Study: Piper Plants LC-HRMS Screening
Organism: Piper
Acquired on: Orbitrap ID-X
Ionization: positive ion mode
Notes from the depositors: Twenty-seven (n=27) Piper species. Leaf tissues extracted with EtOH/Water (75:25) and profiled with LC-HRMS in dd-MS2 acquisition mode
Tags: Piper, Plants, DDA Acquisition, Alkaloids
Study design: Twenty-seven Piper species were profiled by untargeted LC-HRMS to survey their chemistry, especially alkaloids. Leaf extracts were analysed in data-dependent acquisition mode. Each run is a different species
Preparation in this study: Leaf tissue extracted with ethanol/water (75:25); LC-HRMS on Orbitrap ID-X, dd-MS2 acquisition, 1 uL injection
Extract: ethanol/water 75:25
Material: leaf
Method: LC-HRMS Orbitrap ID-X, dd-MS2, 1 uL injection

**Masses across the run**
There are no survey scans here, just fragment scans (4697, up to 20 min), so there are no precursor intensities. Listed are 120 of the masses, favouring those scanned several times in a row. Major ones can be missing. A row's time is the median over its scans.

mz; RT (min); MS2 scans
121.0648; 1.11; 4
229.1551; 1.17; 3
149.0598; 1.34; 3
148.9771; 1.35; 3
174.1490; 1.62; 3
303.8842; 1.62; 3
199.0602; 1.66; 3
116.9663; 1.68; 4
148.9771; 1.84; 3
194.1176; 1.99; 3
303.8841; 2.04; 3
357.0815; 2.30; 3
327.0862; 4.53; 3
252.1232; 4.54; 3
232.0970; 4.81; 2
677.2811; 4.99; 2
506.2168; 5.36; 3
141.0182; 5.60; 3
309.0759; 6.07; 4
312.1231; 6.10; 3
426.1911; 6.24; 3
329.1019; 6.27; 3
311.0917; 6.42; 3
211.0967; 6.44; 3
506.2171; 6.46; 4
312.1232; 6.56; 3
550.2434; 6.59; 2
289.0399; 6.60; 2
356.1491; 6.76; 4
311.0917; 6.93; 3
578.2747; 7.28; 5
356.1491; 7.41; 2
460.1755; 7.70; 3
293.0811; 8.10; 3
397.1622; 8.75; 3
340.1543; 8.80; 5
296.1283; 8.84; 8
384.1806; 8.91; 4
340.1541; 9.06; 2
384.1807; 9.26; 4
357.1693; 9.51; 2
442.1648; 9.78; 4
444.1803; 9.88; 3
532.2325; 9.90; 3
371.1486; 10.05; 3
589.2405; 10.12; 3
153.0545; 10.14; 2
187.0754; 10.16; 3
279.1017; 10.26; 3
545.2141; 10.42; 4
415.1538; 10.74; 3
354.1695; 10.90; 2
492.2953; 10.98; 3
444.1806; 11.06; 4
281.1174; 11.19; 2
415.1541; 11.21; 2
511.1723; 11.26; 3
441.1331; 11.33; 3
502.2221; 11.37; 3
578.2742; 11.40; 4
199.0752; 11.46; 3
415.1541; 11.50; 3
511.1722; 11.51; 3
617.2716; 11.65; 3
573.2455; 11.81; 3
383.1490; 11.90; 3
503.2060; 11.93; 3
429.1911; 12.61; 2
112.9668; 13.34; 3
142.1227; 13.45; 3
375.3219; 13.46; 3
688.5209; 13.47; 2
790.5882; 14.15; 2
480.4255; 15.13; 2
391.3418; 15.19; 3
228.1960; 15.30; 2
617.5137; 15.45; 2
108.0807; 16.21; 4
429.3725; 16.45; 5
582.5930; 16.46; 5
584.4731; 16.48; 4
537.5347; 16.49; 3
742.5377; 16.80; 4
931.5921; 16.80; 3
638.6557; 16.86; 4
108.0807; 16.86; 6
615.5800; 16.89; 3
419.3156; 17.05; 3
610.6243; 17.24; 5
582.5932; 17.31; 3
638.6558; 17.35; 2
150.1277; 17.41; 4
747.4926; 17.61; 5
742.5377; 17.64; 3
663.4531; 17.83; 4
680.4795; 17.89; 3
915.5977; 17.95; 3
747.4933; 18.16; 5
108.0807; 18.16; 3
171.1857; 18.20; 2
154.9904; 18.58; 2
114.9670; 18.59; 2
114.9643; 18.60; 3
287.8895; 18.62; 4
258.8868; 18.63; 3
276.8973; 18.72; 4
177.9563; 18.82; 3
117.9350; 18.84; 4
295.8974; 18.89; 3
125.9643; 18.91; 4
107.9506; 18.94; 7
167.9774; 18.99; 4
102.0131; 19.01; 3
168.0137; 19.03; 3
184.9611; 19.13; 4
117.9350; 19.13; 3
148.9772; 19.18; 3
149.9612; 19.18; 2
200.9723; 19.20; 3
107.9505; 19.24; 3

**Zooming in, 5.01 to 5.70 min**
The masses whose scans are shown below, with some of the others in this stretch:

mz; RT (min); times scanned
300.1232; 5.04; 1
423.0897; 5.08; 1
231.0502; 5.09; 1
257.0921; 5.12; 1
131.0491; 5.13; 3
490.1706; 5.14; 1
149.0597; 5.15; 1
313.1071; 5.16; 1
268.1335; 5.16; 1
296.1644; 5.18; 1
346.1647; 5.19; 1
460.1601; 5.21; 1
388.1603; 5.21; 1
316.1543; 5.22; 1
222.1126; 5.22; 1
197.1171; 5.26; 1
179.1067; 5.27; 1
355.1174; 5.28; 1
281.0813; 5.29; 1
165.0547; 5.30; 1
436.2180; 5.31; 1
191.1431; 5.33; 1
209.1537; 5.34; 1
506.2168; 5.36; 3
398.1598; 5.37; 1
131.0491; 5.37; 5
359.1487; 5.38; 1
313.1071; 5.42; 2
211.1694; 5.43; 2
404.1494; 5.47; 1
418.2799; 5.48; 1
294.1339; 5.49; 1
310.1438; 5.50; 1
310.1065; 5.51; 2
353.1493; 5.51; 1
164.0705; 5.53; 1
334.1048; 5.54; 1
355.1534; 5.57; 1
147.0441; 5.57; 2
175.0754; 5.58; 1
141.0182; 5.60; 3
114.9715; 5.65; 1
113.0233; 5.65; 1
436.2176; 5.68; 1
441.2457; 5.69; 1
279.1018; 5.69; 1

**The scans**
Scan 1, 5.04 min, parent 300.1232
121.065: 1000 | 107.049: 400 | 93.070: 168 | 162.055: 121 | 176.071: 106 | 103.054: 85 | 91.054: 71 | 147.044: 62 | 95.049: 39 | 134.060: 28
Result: Likely formula C17H17NO4 ([M+H]+, ion C17H18NO4+).
Assigned peaks: m/z 176.071 C10H10NO2+ | m/z 162.055 C9H8NO2+ | m/z 147.044 C9H7O2+ | m/z 121.065 C8H9O+ | m/z 107.049 C7H7O+ | m/z 103.054 C8H7+ | m/z 93.070 C7H9+ | m/z 91.054 C7H7+

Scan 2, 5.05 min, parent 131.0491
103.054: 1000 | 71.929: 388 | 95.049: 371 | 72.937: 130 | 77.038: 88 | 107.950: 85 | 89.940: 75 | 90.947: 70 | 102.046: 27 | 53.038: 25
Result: The ion is C9H7O+.
Assigned peaks: m/z 103.054 C8H7+ (CO lost) | m/z 77.038 C6H5+ (C3H2O lost)

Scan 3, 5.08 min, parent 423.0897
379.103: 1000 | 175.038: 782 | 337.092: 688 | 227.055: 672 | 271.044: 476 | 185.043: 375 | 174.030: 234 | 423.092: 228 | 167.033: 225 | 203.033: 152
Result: Likely formula C17H20O11 ([M+Na]+, ion C17H20NaO11+). Likely class: Organooxygen compounds.
Ranked candidates for C17H20O11 [M+Na]+: COC(=O)c1ccccc1OC1OC(COC(=O)CC(=O)O)C(O)C(O)C1O (in silico) (0.21) | something else (0.79)
Assigned peaks: m/z 423.092 C17H20NaO11+ precursor | m/z 337.092 C16H17O8+ (CH3NaO3 lost) | m/z 271.044 C11H11O8+ | m/z 227.055 C10H11O6+ | m/z 203.033 C11H7O4+ | m/z 185.043 C8H9O5+ | m/z 175.038 C10H7O3+ | m/z 174.030 C10H6O3+• | m/z 167.033 C8H7O4+

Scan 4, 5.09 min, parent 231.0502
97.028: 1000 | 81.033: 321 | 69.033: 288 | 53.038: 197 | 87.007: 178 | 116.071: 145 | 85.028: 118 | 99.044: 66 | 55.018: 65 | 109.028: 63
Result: Ion formula probably C9H11O7+.
Assigned peaks: m/z 109.028 C6H5O2+ | m/z 99.044 C5H7O2+ | m/z 97.028 C5H5O2+ | m/z 87.007 C3H3O3+ | m/z 85.028 C4H5O2+ | m/z 81.033 C5H5O+ | m/z 69.033 C4H5O+ | m/z 55.018 C3H3O+ | m/z 53.038 C4H5+

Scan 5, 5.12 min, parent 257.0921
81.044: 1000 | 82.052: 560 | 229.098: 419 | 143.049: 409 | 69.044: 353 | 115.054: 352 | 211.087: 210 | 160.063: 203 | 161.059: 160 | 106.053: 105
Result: The ion is C14H13N2O3+.
Ranked candidates for C14H12N2O3 [M+H]+: O=C1C(=Cc2cnc[nH]2)CCc2cc(O)c(O)cc21 (in silico) (0.11) | O=C1C(=Cc2cnc[nH]2)CCc2c1ccc(O)c2O (in silico) (0.04) | O=C1Oc2c(O)cccc2C12CCCn1cncc12 (in silico) (0.03) | something else (0.82)
Assigned peaks: m/z 229.098 C13H13N2O2+ (CO lost) | m/z 211.087 C13H11N2O+ (CH2O2 lost) | m/z 161.059 C10H9O2+ (C4H4N2O lost) | m/z 160.063 C9H8N2O+• | m/z 143.049 C10H7O+ | m/z 115.054 C9H7+ | m/z 106.053 C6H6N2+• | m/z 81.044 C4H5N2+ | m/z 69.044 C3H5N2+

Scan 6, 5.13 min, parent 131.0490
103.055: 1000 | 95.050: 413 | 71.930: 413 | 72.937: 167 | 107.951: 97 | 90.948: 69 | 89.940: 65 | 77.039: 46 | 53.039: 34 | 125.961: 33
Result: The ion is C9H7O+.
Assigned peaks: m/z 103.055 C8H7+ (CO lost) | m/z 77.039 C6H5+ (C3H2O lost)

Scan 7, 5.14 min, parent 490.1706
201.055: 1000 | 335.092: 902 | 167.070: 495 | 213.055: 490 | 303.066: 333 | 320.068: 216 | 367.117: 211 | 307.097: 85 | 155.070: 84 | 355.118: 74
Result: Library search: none. Formula: undetermined. Fragments with one fitting formula: 155.070 C8H11O3+.

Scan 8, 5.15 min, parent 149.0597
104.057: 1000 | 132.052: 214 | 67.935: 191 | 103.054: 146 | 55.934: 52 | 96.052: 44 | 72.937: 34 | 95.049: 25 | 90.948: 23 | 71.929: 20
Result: Ion formula probably C9H9O2+. Much of the strong signal is not assigned to this ion.

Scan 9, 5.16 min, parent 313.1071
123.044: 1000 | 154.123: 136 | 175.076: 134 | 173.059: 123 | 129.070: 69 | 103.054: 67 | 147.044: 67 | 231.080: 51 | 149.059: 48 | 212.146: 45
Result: Likely formula C18H16O5 ([M+H]+, ion C18H17O5+).
Assigned peaks: m/z 231.080 C17H11O+ | m/z 175.076 C11H11O2+ | m/z 173.059 C11H9O2+ | m/z 149.059 C9H9O2+ | m/z 147.044 C9H7O2+ | m/z 129.070 C10H9+ | m/z 123.044 C7H7O2+ | m/z 103.054 C8H7+

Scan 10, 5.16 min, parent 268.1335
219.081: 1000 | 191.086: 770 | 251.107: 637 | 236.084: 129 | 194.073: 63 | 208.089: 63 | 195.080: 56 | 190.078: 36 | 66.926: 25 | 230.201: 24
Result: The ion is C17H18NO2+. Likely class: Aporphines.
Assigned peaks: m/z 251.107 C17H15O2+ (NH3 lost) | m/z 219.081 C16H11O+ | m/z 195.080 C14H11O+ (C3H7NO lost) | m/z 191.086 C15H11+ (C2H7NO2 lost)

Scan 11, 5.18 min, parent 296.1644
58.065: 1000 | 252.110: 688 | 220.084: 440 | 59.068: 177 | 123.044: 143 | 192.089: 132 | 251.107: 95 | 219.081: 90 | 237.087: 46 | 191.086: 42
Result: Ion formula probably C19H22NO2+. Much of the strong signal is not assigned to this ion.

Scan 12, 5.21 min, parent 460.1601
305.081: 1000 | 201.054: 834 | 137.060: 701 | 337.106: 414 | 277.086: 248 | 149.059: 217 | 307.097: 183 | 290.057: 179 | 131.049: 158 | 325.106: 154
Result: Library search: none. Formula: undetermined. Fragments with one fitting formula: 137.060 C8H9O2+.

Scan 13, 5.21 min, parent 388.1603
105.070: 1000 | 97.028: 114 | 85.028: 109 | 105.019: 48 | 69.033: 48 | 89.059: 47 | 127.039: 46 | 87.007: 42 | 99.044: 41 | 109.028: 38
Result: Likely formula C17H22O9 ([M+NH4]+, ion C17H26NO9+).
Ranked candidates for C17H22O9 [M+NH4]+: CC(OC1OC(COC(=O)CC(=O)O)C(O)C(O)C1O)c1ccccc1 (in silico) (0.19) | O=C(O)CC(=O)OCC1OC(OCCc2ccccc2)C(O)C(O)C1O (in silico) (0.03) | something else (0.78)
Assigned peaks: m/z 127.039 C6H7O3+ | m/z 105.070 C8H9+ | m/z 105.019 C3H5O4+ | m/z 99.044 C5H7O2+ | m/z 97.028 C5H5O2+ | m/z 89.059 C4H9O2+ | m/z 87.007 C3H3O3+ | m/z 85.028 C4H5O2+ | m/z 69.033 C4H5O+

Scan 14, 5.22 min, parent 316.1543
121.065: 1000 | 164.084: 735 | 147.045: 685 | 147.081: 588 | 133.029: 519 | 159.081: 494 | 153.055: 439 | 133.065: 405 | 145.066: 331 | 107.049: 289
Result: The ion is C18H22NO4+.

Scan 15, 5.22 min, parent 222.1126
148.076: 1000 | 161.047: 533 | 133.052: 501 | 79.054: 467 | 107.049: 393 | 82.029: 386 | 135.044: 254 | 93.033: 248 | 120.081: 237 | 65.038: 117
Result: Likely formula C12H15NO3 ([M+H]+, ion C12H16NO3+).
Assigned peaks: m/z 161.047 C9H7NO2+• | m/z 148.076 C9H10NO+ (C3H6O2 lost) | m/z 135.044 C8H7O2+ (C4H9NO lost) | m/z 133.052 C8H7NO+• | m/z 120.081 C8H10N+ | m/z 107.049 C7H7O+ | m/z 93.033 C6H5O+ | m/z 82.029 C4H4NO+ | m/z 79.054 C6H7+ | m/z 65.038 C5H5+

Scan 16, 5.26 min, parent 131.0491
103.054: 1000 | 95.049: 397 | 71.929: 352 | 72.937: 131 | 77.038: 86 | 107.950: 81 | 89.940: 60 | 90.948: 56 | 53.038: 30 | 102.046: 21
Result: The ion is C9H7O+.
Assigned peaks: m/z 103.054 C8H7+ (CO lost) | m/z 77.038 C6H5+ (C3H2O lost)

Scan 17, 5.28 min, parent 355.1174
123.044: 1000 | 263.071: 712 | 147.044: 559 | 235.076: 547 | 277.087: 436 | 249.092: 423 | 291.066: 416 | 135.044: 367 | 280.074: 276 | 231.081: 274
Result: Likely formula C20H18O6 ([M+H]+, ion C20H19O6+).
Assigned peaks: m/z 263.071 C17H11O3+ (C3H8O3 lost) | m/z 235.076 C16H11O2+ | m/z 147.044 C9H7O2+ | m/z 135.044 C8H7O2+ | m/z 123.044 C7H7O2+

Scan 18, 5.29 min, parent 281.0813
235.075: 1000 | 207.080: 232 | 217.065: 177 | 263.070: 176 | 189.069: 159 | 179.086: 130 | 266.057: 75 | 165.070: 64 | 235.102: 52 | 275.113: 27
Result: The ion is C17H13O4+.
Assigned peaks: m/z 263.070 C17H11O3+ (H2O lost) | m/z 235.075 C16H11O2+ (CH2O2 lost) | m/z 217.065 C16H9O+ (CH2O2 + H2O lost) | m/z 207.080 C15H11O+ (C2H2O3 lost) | m/z 189.069 C15H9+ (C2H4O4 lost) | m/z 179.086 C14H11+ | m/z 165.070 C13H9+

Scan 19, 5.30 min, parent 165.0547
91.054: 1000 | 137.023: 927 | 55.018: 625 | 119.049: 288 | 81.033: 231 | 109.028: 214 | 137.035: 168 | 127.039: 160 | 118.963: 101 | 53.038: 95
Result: The ion is C9H9O3+.
Assigned peaks: m/z 137.023 C7H5O3+ (C2H4 lost) | m/z 127.039 C6H7O3+ (C3H2 lost) | m/z 119.049 C8H7O+ (CH2O2 lost) | m/z 109.028 C6H5O2+ (C3H4O lost) | m/z 91.054 C7H7+ (C2H2O3 lost) | m/z 81.033 C5H5O+ (C4H4O2 lost) | m/z 55.018 C3H3O+ | m/z 53.038 C4H5+

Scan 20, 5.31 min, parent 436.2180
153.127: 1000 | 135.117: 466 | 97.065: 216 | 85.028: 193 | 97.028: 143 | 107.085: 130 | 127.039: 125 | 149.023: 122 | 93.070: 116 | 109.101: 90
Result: Likely formula C19H30O10 ([M+NH4]+, ion C19H34NO10+).
Assigned peaks: m/z 153.127 C10H17O+ | m/z 149.023 C8H5O3+ | m/z 135.117 C10H15+ | m/z 127.039 C6H7O3+ | m/z 109.101 C8H13+ | m/z 107.085 C8H11+ | m/z 97.065 C6H9O+ | m/z 97.028 C5H5O2+ | m/z 93.070 C7H9+ | m/z 85.028 C4H5O2+

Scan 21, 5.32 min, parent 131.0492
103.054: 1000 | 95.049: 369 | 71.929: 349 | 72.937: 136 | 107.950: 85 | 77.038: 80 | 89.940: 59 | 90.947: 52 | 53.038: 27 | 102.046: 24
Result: The ion is C9H7O+.
Assigned peaks: m/z 103.054 C8H7+ (CO lost) | m/z 77.038 C6H5+ (C3H2O lost)

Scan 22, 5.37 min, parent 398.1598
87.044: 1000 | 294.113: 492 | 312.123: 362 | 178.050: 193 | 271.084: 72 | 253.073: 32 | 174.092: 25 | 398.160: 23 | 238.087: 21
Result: Ion formula probably C22H24NO6+.
Assigned peaks: m/z 398.160 C22H24NO6+ precursor | m/z 312.123 C18H18NO4+ (C4H6O2 lost) | m/z 294.113 C18H16NO3+ | m/z 178.050 C9H8NO3+ | m/z 87.044 C4H7O2+

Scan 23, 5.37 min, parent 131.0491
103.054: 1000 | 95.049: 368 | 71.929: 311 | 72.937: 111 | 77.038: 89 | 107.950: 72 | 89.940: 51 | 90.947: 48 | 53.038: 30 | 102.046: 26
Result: The ion is C9H7O+.
Assigned peaks: m/z 103.054 C8H7+ (CO lost) | m/z 77.038 C6H5+ (C3H2O lost)

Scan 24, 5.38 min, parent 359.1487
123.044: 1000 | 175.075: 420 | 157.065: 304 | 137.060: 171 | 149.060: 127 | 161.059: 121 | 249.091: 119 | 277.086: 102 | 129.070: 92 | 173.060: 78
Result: The ion is C20H23O6+.
Assigned peaks: m/z 277.086 C18H13O3+ | m/z 249.091 C17H13O2+ | m/z 175.075 C11H11O2+ | m/z 173.060 C11H9O2+ | m/z 161.059 C10H9O2+ | m/z 157.065 C11H9O+ | m/z 149.060 C9H9O2+ | m/z 137.060 C8H9O2+ | m/z 129.070 C10H9+ | m/z 123.044 C7H7O2+

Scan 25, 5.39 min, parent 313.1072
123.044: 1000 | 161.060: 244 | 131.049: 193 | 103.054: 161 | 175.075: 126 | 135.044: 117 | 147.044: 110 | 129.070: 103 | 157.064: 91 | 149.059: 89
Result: The ion is C18H17O5+.
Assigned peaks: m/z 175.075 C11H11O2+ | m/z 161.060 C10H9O2+ | m/z 157.064 C11H9O+ | m/z 149.059 C9H9O2+ | m/z 147.044 C9H7O2+ | m/z 135.044 C8H7O2+ | m/z 131.049 C9H7O+ | m/z 129.070 C10H9+ | m/z 123.044 C7H7O2+ | m/z 103.054 C8H7+

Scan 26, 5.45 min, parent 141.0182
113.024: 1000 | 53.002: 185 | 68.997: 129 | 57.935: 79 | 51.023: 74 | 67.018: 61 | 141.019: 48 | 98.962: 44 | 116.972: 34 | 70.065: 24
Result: Likely formula C6H4O4 ([M+H]+, ion C6H5O4+).
Ranked candidates for C6H4O4 [M+H]+: 3,5-dihydroxycyclohexa-3,5-diene-1,2-dione, O=C1C=C(O)C=C(O)C1=O (0.24) | 4-hydroxy-2-oxopyran-3-carbaldehyde, O=Cc1c(O)ccoc1=O (0.14) | 3-hydroxy-4-oxopyran-2-carbaldehyde, O=Cc1occc(=O)c1O (0.04) | something else (0.58)
Assigned peaks: m/z 141.019 C6H5O4+ precursor | m/z 113.024 C5H5O3+ (CO lost) | m/z 68.997 C3HO2+ (C3H4O2 lost) | m/z 67.018 C4H3O+ (C2H2O3 lost) | m/z 53.002 C3HO+ (C3H4O3 lost) | m/z 51.023 C4H3+ (C2H2O4 lost)

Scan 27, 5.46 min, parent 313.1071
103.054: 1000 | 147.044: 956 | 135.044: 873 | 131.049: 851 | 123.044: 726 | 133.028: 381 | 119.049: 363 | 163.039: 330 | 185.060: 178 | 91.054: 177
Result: The ion is C18H17O5+.
Assigned peaks: m/z 185.060 C12H9O2+ | m/z 163.039 C9H7O3+ | m/z 147.044 C9H7O2+ | m/z 135.044 C8H7O2+ | m/z 133.028 C8H5O2+ | m/z 131.049 C9H7O+ | m/z 123.044 C7H7O2+ | m/z 119.049 C8H7O+ | m/z 103.054 C8H7+ | m/z 91.054 C7H7+

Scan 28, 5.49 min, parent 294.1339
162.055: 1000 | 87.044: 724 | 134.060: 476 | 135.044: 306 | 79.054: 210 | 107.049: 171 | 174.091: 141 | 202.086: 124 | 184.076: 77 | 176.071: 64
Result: The ion is C15H20NO5+.
Assigned peaks: m/z 202.086 C12H12NO2+ (C3H8O3 lost) | m/z 184.076 C12H10NO+ | m/z 176.071 C10H10NO2+ | m/z 174.091 C11H12NO+ | m/z 162.055 C9H8NO2+ | m/z 135.044 C8H7O2+ | m/z 134.060 C8H8NO+ | m/z 107.049 C7H7O+ | m/z 87.044 C4H7O2+ | m/z 79.054 C6H7+

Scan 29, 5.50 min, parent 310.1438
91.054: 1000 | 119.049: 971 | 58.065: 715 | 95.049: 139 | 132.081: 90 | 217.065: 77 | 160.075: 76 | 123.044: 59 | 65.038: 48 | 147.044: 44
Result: The ion is C19H20NO3+.
Assigned peaks: m/z 217.065 C16H9O+ | m/z 160.075 C10H10NO+ | m/z 147.044 C9H7O2+ | m/z 132.081 C9H10N+ | m/z 123.044 C7H7O2+ | m/z 119.049 C8H7O+ | m/z 95.049 C6H7O+ | m/z 91.054 C7H7+ | m/z 65.038 C5H5+ | m/z 58.065 C3H8N+

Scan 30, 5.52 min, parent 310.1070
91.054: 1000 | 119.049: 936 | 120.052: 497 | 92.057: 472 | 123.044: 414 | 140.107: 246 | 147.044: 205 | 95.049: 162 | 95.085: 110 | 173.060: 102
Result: The ion is C18H16NO4+.
Assigned peaks: m/z 173.060 C11H9O2+ | m/z 147.044 C9H7O2+ | m/z 123.044 C7H7O2+ | m/z 119.049 C8H7O+ | m/z 95.049 C6H7O+ | m/z 91.054 C7H7+

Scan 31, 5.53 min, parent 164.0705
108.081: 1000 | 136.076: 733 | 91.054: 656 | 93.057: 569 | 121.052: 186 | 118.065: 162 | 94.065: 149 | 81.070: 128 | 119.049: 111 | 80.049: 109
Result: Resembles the [M+H]+ spectrum of 7-Amino-4-methylcoumarin (Cc1cc(=O)oc2cc(N)ccc12, m/z 176.0706); the precursor differs by -C. Formula C9H9NO2, [M+H]+. The link is tentative.
Assigned peaks: m/z 136.076 C8H10NO+ (CO lost) | m/z 121.052 C7H7NO+• | m/z 119.049 C8H7O+ (CH3NO lost) | m/z 118.065 C8H8N+ (CH2O2 lost) | m/z 108.081 C7H10N+ (C2O2 lost) | m/z 94.065 C6H8N+ (C3H2O2 lost) | m/z 93.057 C6H7N+• | m/z 91.054 C7H7+ (C2H3NO2 lost) | m/z 81.070 C6H9+ (C3HNO2 lost) | m/z 80.049 C5H6N+ (C4H4O2 lost)

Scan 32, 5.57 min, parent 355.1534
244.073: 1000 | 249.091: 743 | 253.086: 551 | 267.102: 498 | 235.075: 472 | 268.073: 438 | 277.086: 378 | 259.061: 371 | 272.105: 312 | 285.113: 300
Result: Likely formula C21H22O5 ([M+H]+, ion C21H23O5+).
Assigned peaks: m/z 268.073 C16H12O4+• | m/z 267.102 C17H15O3+ (C4H8O2 lost) | m/z 253.086 C16H13O3+ | m/z 249.091 C17H13O2+ | m/z 244.073 C14H12O4+• | m/z 235.075 C16H11O2+

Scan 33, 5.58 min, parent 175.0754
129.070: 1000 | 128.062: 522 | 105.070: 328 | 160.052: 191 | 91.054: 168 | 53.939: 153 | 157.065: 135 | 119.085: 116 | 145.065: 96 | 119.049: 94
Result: The ion is C11H11O2+.
Assigned peaks: m/z 160.052 C10H8O2+• | m/z 157.065 C11H9O+ (H2O lost) | m/z 145.065 C10H9O+ (CH2O lost) | m/z 129.070 C10H9+ (CH2O2 lost) | m/z 128.062 C10H8+• | m/z 119.085 C9H11+ (C2O2 lost) | m/z 119.049 C8H7O+ (C3H4O lost) | m/z 105.070 C8H9+ (C3H2O2 lost) | m/z 91.054 C7H7+ (C4H4O2 lost)

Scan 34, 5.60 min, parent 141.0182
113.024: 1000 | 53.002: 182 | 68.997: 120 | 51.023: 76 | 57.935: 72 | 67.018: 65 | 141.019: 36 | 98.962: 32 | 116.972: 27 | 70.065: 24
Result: Likely formula C6H4O4 ([M+H]+, ion C6H5O4+).
Ranked candidates for C6H4O4 [M+H]+: 3,5-dihydroxycyclohexa-3,5-diene-1,2-dione, O=C1C=C(O)C=C(O)C1=O (0.24) | 4-hydroxy-2-oxopyran-3-carbaldehyde, O=Cc1c(O)ccoc1=O (0.14) | 3-hydroxy-4-oxopyran-2-carbaldehyde, O=Cc1occc(=O)c1O (0.04) | something else (0.58)
Assigned peaks: m/z 141.019 C6H5O4+ precursor | m/z 113.024 C5H5O3+ (CO lost) | m/z 68.997 C3HO2+ (C3H4O2 lost) | m/z 67.018 C4H3O+ (C2H2O3 lost) | m/z 53.002 C3HO+ (C3H4O3 lost) | m/z 51.023 C4H3+ (C2H2O4 lost)

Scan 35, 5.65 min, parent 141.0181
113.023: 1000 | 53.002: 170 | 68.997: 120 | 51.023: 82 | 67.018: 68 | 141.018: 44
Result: The ion is C6H5O4+.
Assigned peaks: m/z 141.018 C6H5O4+ precursor | m/z 113.023 C5H5O3+ (CO lost) | m/z 68.997 C3HO2+ (C3H4O2 lost) | m/z 67.018 C4H3O+ (C2H2O3 lost) | m/z 53.002 C3HO+ (C3H4O3 lost) | m/z 51.023 C4H3+ (C2H2O4 lost)

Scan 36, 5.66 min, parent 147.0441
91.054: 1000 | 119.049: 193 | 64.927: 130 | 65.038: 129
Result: The ion is C9H7O2+.
Assigned peaks: m/z 119.049 C8H7O+ (CO lost) | m/z 91.054 C7H7+ (C2O2 lost) | m/z 65.038 C5H5+ (C4H2O2 lost)

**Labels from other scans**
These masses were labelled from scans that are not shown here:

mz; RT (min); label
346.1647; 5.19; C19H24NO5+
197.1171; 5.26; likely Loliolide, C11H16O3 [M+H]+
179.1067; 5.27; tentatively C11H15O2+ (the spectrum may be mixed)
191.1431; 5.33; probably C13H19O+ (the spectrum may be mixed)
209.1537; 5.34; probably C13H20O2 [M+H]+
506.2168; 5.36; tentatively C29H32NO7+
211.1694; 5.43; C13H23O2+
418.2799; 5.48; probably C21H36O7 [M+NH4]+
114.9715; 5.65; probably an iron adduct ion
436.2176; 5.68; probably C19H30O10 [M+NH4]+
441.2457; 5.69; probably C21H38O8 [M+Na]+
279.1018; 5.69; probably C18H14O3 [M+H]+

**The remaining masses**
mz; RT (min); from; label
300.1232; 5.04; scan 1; probably C17H17NO4 [M+H]+
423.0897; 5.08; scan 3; probably C17H20O11 [M+Na]+
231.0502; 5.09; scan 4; tentatively C9H11O7+
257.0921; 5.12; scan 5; C14H13N2O3+
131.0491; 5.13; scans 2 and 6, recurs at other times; C9H7O+ (perhaps background, or a peak's tail)
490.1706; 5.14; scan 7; no label
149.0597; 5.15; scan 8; tentatively C9H9O2+ (the spectrum may be mixed)
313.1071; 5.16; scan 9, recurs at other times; probably C18H16O5 [M+H]+ (perhaps background, or a peak's tail)
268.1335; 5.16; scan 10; C17H18NO2+
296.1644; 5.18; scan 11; tentatively C19H22NO2+ (the spectrum may be mixed)
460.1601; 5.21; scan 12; no label
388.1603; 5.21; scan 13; probably C17H22O9 [M+NH4]+
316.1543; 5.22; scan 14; probably C18H22NO4+
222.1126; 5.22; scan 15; probably C12H15NO3 [M+H]+
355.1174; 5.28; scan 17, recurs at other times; probably C20H18O6 [M+H]+ (perhaps background, or a peak's tail)
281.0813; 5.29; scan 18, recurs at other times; C17H13O4+ (perhaps background, or a peak's tail)
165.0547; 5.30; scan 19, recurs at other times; C9H9O3+ (perhaps background, or a peak's tail)
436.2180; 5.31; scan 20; probably C19H30O10 [M+NH4]+
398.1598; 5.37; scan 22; tentatively C22H24NO6+
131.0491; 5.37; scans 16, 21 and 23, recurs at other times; C9H7O+ (perhaps background, or a peak's tail)
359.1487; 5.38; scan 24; C20H23O6+
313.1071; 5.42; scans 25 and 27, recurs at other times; C18H17O5+ (perhaps background, or a peak's tail)
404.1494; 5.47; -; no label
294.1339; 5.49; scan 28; C15H20NO5+
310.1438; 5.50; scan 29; C19H20NO3+
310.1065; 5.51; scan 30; C18H16NO4+
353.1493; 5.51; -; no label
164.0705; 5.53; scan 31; probably C9H9NO2 [M+H]+
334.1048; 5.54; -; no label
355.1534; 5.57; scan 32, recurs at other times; probably C21H22O5 [M+H]+ (perhaps background, or a peak's tail)
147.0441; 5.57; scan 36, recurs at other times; C9H7O2+ (perhaps background, or a peak's tail)
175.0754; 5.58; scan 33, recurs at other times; C11H11O2+ (perhaps background, or a peak's tail)
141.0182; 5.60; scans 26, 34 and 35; probably C6H4O4 [M+H]+
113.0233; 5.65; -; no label